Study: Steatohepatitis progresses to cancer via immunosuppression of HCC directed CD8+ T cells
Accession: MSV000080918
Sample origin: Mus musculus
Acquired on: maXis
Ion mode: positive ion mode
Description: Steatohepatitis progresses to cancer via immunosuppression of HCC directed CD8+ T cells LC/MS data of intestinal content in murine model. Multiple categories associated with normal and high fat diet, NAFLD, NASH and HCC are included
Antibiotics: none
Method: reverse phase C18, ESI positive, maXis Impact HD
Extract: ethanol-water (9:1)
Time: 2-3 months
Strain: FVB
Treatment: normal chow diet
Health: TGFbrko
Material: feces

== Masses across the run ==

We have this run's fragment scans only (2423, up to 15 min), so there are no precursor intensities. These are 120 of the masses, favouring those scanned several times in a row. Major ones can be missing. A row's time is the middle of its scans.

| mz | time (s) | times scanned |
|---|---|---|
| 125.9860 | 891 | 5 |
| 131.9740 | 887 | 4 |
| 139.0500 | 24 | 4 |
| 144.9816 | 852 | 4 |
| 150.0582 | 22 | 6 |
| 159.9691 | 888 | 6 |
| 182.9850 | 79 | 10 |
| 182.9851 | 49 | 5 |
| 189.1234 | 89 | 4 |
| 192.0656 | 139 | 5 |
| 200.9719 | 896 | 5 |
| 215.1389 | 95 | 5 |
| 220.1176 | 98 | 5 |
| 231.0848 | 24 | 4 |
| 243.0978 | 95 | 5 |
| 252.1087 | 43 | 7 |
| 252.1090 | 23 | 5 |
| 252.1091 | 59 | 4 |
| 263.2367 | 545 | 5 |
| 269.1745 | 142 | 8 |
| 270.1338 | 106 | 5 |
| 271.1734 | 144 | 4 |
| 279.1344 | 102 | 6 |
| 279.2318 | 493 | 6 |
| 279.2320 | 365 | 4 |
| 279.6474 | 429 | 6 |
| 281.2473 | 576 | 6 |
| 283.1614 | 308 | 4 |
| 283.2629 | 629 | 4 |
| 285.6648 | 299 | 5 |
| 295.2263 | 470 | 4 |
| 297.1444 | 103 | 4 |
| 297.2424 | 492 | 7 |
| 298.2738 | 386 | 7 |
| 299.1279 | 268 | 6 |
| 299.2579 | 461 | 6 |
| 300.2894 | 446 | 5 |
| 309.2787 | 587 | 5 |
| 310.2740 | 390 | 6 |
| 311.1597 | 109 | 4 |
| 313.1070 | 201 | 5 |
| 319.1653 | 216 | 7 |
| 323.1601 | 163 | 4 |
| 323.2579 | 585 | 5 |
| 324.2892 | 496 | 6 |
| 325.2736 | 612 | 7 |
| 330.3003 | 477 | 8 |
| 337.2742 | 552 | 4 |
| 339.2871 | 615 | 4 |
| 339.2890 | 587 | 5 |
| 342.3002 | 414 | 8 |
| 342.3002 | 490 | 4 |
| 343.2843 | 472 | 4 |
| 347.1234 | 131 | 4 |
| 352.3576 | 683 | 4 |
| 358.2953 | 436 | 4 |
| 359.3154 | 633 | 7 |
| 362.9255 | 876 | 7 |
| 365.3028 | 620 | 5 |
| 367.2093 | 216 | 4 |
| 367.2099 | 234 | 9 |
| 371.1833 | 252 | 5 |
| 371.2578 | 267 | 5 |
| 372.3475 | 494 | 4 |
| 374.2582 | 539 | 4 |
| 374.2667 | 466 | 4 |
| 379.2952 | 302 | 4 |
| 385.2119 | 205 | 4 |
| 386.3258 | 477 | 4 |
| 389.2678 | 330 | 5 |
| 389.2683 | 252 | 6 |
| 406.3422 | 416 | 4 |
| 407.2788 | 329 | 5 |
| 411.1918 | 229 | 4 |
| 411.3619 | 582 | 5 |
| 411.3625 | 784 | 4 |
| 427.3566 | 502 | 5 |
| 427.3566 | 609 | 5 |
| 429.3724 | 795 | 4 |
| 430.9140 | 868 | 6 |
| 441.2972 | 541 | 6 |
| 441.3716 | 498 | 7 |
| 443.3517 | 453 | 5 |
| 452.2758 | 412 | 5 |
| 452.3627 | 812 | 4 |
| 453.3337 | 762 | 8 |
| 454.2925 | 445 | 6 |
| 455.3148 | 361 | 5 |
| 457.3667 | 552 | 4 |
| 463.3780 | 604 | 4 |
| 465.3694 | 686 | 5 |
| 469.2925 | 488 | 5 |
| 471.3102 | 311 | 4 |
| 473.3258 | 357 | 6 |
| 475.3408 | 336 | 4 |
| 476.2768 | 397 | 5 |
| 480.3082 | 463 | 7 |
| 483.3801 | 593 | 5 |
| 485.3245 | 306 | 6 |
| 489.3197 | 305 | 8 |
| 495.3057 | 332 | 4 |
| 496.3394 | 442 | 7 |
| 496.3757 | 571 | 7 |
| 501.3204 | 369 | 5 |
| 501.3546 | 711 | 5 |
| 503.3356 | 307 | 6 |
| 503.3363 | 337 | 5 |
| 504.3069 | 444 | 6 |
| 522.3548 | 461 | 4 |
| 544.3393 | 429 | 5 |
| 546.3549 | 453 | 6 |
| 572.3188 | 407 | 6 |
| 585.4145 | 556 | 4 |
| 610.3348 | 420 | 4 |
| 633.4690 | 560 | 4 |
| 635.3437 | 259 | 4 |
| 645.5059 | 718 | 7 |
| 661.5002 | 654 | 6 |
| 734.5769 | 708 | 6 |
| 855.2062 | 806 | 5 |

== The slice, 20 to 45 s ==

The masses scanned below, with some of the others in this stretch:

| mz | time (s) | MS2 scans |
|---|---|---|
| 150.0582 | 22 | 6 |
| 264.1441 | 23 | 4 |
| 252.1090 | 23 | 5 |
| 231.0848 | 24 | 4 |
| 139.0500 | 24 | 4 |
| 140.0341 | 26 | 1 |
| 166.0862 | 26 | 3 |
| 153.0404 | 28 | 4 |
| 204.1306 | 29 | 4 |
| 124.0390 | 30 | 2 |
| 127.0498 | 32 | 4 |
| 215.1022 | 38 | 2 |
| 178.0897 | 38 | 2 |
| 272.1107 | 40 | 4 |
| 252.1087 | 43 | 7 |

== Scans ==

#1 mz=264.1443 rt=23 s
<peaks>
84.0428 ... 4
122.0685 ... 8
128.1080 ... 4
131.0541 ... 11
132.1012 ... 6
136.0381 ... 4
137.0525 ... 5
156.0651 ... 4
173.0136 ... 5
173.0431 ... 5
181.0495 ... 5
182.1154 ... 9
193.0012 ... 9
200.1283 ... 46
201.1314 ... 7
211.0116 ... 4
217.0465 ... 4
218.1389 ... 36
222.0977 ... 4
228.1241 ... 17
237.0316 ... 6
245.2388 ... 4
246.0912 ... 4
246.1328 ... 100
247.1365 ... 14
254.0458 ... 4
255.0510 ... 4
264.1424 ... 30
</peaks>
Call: Ion C11H22NO6+, likely [M+H]+ of C11H21NO6; structure open. Estimated probability 0.92. Class: Carboxylic acids and derivatives. A better scan would help confirm this.
Annotated peaks:
m/z 264.1424 C11H22NO6+ precursor
m/z 246.1328 C11H20NO5+ (H2O lost)
m/z 218.1389 C10H20NO4+ (CH2O2 lost)
m/z 200.1283 C10H18NO3+ (CH2O2 + H2O lost)
m/z 136.0381 C7H6NO2+
m/z 132.1012 C6H14NO2+
Candidates for C11H21NO6 [M+H]+, with the chance of each:
CC(C)CC(NCC(=O)C(O)C(O)CO)C(=O)O (17%)
CC(C)CC(NCC1(O)OCC(O)C1O)C(=O)O (in silico) (5%)
something else (78%)

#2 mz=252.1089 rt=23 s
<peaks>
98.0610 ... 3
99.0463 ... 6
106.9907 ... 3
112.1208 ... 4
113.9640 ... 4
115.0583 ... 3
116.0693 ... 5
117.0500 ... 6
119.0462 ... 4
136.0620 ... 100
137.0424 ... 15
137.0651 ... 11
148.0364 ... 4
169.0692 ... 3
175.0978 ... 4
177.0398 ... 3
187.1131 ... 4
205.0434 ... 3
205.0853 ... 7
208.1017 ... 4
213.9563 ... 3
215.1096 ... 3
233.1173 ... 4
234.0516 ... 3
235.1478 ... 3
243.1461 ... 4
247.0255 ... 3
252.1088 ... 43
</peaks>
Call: Ion C10H14N5O3+, likely [M+H]+ of C10H13N5O3; structure open. Estimated probability 0.89.
Annotated peaks:
m/z 252.1088 C10H14N5O3+ precursor
m/z 136.0620 C5H6N5+
Candidates for C10H13N5O3 [M+H]+, with the chance of each:
cordycepin, Nc1ncnc2c1ncn2C1OC(CO)CC1O (25%)
5'-deoxyadenosine, CC1OC(n2cnc3c(N)ncnc32)C(O)C1O (6%)
Oxetanocin A, Nc1ncnc2c1ncn2C1OC(CO)C1CO (4%)
something else (65%)

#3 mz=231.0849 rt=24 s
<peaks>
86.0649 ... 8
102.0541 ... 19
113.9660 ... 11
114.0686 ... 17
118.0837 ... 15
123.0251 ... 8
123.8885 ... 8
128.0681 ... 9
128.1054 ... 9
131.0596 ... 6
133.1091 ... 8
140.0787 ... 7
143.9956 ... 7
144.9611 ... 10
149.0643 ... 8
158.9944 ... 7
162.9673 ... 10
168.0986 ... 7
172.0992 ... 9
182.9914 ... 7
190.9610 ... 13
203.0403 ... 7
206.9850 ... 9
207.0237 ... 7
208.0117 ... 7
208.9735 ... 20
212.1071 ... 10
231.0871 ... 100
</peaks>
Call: Low-mass fragments fit 131.0596 C8H7N2+, 102.0541 C4H8NO2+.

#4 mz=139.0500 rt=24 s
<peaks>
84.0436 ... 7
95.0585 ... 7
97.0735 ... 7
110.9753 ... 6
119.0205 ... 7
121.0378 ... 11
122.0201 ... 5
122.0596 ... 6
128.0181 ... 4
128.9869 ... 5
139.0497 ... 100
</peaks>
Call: Ion C6H7N2O2+, likely [M+H]+ of C6H6N2O2; structure open.

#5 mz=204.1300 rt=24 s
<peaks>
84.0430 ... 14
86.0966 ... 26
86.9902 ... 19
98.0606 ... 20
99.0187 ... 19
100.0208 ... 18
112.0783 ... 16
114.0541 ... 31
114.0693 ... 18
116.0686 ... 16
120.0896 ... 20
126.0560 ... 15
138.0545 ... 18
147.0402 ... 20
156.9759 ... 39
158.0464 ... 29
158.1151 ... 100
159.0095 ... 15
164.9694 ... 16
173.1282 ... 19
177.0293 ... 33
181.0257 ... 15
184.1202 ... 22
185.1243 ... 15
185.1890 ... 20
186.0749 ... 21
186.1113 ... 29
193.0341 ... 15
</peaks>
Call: No annotation.

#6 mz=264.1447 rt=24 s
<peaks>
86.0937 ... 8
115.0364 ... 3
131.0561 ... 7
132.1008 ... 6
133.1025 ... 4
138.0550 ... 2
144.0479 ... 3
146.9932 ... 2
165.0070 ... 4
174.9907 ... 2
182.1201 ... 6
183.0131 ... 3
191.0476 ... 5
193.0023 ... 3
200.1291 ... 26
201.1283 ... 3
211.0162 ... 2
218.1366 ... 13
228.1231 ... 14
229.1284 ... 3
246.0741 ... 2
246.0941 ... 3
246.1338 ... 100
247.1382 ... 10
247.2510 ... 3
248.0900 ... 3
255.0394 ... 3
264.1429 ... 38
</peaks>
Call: Ion C11H22NO6+, likely [M+H]+ of C11H21NO6; structure open. Estimated probability 0.92. Class: Carboxylic acids and derivatives. A better scan would help confirm this.
Annotated peaks:
m/z 264.1429 C11H22NO6+ precursor
m/z 246.1338 C11H20NO5+ (H2O lost)
m/z 228.1231 C11H18NO4+ (2 H2O lost)
m/z 132.1008 C6H14NO2+
Candidates for C11H21NO6 [M+H]+, with the chance of each:
CC(C)CC(NCC(=O)C(O)C(O)CO)C(=O)O (17%)
CC(C)CC(NCC1(O)OCC(O)C1O)C(=O)O (in silico) (5%)
something else (78%)

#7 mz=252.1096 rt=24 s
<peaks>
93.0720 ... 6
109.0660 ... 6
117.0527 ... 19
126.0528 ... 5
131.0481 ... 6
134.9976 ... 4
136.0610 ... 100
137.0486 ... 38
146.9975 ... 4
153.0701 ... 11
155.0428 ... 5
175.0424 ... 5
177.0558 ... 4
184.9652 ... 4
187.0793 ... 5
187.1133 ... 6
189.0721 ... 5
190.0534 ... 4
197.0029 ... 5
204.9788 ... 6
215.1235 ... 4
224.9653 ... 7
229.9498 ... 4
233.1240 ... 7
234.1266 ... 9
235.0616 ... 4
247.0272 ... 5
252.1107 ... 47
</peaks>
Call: Best ion formula, uncertain: C10H14N5O3+. Estimated probability 0.69.
Annotated peaks:
m/z 252.1107 C10H14N5O3+ precursor
m/z 136.0610 C5H6N5+
Candidates for C10H13N5O3 [M+H]+, with the chance of each:
cordycepin, Nc1ncnc2c1ncn2C1OC(CO)CC1O (25%)
Deoxyadenosine, Nc1ncnc2c1ncn2C1CC(O)C(CO)O1 (6%)
something else (69%)

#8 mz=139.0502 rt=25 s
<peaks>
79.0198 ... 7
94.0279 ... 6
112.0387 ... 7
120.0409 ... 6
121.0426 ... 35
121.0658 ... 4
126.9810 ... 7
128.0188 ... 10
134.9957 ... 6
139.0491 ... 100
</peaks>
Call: Ion C6H7N2O2+, likely [M+H]+ of C6H6N2O2; structure open.

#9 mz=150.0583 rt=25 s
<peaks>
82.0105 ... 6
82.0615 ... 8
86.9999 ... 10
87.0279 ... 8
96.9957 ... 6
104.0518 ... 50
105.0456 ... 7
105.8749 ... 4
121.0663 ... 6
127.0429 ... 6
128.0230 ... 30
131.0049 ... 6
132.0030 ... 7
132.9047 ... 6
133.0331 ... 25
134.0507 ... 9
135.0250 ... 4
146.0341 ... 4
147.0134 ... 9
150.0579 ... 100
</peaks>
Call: Ion C5H12NO2S+, likely [M+H]+ of C5H11NO2S; structure open.

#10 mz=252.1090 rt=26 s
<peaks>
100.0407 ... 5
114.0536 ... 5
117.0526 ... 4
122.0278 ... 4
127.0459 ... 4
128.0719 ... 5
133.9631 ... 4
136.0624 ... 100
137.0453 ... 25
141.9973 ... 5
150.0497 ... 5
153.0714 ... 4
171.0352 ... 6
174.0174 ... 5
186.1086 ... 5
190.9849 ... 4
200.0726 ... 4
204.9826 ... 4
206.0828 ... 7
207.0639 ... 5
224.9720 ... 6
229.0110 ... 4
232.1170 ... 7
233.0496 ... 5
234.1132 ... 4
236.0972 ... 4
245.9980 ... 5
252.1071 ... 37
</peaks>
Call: [M+H]+ of C10H13N5O3; a weak lead is cordycepin, Nc1ncnc2c1ncn2C1OC(CO)CC1O or something close to it. Estimated probability 0.55.
Annotated peaks:
m/z 252.1071 C10H14N5O3+ precursor
m/z 137.0453 C5H5N4O+
m/z 136.0624 C5H6N5+
Candidates for C10H13N5O3 [M+H]+, with the chance of each:
cordycepin, Nc1ncnc2c1ncn2C1OC(CO)CC1O (34%)
5'-deoxyadenosine, CC1OC(n2cnc3c(N)ncnc32)C(O)C1O (4%)
Deoxyadenosine, Nc1ncnc2c1ncn2C1CC(O)C(CO)O1 (4%)
something else (58%)

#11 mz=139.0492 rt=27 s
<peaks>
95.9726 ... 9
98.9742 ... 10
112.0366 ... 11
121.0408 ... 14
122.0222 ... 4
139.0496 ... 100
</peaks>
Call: Ion C6H7N2O2+, likely [M+H]+ of C6H6N2O2; structure open.

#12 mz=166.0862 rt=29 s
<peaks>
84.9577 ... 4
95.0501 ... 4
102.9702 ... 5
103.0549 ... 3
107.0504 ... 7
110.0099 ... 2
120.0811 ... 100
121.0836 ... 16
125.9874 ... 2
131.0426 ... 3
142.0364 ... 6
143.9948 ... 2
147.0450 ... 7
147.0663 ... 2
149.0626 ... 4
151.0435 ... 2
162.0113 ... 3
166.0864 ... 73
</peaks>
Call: Ion formula C9H12NO2+; adduct and structure open. A better scan would help confirm this. Estimated probability 0.98.
Annotated peaks:
m/z 166.0864 C9H12NO2+ precursor
m/z 120.0811 C8H10N+ (CH2O2 lost)
Candidates, with the chance of each:
Cinnamic acid, O=C(O)C=Cc1ccccc1 as [M+NH4]+ (26%)
Phenylalanine, NC(Cc1ccccc1)C(=O)O as [M+H]+ (10%)
something else (64%)

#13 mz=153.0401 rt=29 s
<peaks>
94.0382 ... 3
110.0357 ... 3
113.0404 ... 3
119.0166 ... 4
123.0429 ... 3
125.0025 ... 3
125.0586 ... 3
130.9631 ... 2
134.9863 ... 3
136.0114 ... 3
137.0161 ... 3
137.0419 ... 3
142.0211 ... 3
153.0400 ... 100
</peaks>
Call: Ion formula C5H5N4O2+; adduct and structure open. A better scan would help confirm this.

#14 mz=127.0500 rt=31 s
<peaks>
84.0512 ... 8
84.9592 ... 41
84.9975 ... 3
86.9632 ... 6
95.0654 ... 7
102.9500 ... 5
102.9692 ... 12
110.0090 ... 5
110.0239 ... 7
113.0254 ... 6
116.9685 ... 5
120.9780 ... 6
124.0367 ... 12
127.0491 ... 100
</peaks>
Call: Ion formula C5H7N2O2+; adduct and structure open. A better scan would help confirm this.

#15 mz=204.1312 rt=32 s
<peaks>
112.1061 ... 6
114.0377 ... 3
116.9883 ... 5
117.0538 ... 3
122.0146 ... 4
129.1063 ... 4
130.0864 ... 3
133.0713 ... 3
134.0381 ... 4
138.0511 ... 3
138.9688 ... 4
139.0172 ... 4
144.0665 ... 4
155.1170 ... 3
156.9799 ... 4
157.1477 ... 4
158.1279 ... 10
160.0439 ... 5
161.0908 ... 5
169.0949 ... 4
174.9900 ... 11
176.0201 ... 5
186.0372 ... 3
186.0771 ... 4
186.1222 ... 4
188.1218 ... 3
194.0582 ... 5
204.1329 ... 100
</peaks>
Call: Neutral losses: H2O + NH3 to 169.0949.

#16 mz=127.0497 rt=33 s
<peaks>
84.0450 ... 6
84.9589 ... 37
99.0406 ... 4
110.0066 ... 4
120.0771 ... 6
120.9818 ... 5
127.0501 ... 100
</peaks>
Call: Best ion formula, uncertain: C5H7N2O2+. A better scan would help confirm this.

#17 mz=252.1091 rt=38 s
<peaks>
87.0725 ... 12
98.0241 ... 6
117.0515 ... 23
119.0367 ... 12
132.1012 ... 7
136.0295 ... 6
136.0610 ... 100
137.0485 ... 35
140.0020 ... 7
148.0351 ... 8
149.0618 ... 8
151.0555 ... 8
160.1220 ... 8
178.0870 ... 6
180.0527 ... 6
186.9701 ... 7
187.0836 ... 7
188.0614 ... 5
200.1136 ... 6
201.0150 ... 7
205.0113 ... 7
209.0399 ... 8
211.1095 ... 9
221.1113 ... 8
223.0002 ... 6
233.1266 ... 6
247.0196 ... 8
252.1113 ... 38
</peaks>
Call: Ion C10H14N5O3+, likely [M+H]+ of C10H13N5O3; structure open. Estimated probability 0.85.
Annotated peaks:
m/z 252.1113 C10H14N5O3+ precursor
m/z 136.0610 C5H6N5+
m/z 119.0367 C7H5NO+•
m/z 98.0241 C4H4NO2+
Candidates for C10H13N5O3 [M+H]+, with the chance of each:
cordycepin, Nc1ncnc2c1ncn2C1OC(CO)CC1O (25%)
Deoxyadenosine, Nc1ncnc2c1ncn2C1CC(O)C(CO)O1 (11%)
5'-deoxyadenosine, CC1OC(n2cnc3c(N)ncnc32)C(O)C1O (7%)
Oxetanocin A, Nc1ncnc2c1ncn2C1OC(CO)C1CO (4%)
something else (53%)

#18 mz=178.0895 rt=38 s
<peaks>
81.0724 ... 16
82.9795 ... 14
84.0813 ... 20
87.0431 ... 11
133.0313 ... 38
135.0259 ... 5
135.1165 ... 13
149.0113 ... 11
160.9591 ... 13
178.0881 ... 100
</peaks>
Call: Ion C7H16NO2S+, likely [M+H]+ of C7H15NO2S; structure open.

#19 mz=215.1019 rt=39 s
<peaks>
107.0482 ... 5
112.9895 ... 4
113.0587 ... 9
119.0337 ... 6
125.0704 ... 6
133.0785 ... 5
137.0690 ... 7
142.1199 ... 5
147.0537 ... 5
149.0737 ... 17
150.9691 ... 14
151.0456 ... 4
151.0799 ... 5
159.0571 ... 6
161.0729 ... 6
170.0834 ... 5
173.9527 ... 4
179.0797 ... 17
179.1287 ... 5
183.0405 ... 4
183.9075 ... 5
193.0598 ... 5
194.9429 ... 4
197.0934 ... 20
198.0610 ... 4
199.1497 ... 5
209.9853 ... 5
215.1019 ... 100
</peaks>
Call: Ion formula C9H15N2O4+; adduct and structure open. A better scan would help confirm this.

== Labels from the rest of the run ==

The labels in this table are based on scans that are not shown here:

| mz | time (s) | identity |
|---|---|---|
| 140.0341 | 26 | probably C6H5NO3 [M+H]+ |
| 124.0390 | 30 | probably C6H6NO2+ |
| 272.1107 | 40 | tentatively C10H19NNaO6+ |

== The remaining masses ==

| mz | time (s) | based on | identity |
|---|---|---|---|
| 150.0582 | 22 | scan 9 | probably C5H11NO2S [M+H]+ |
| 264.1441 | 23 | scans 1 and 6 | probably C11H21NO6 [M+H]+ |
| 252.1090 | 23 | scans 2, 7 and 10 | tentatively cordycepin or an isomer, C10H13N5O3 [M+H]+ |
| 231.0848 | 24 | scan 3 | unlabelled |
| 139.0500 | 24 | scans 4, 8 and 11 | probably C6H6N2O2 [M+H]+ |
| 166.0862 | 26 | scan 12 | probably C9H12NO2+ |
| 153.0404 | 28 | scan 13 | probably C5H5N4O2+ |
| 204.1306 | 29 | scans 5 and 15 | unlabelled |
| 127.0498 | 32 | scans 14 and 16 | probably C5H7N2O2+ |
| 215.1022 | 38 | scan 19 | probably C9H15N2O4+ |
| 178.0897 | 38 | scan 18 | probably C7H15NO2S [M+H]+ |
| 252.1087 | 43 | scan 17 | probably C10H13N5O3 [M+H]+ |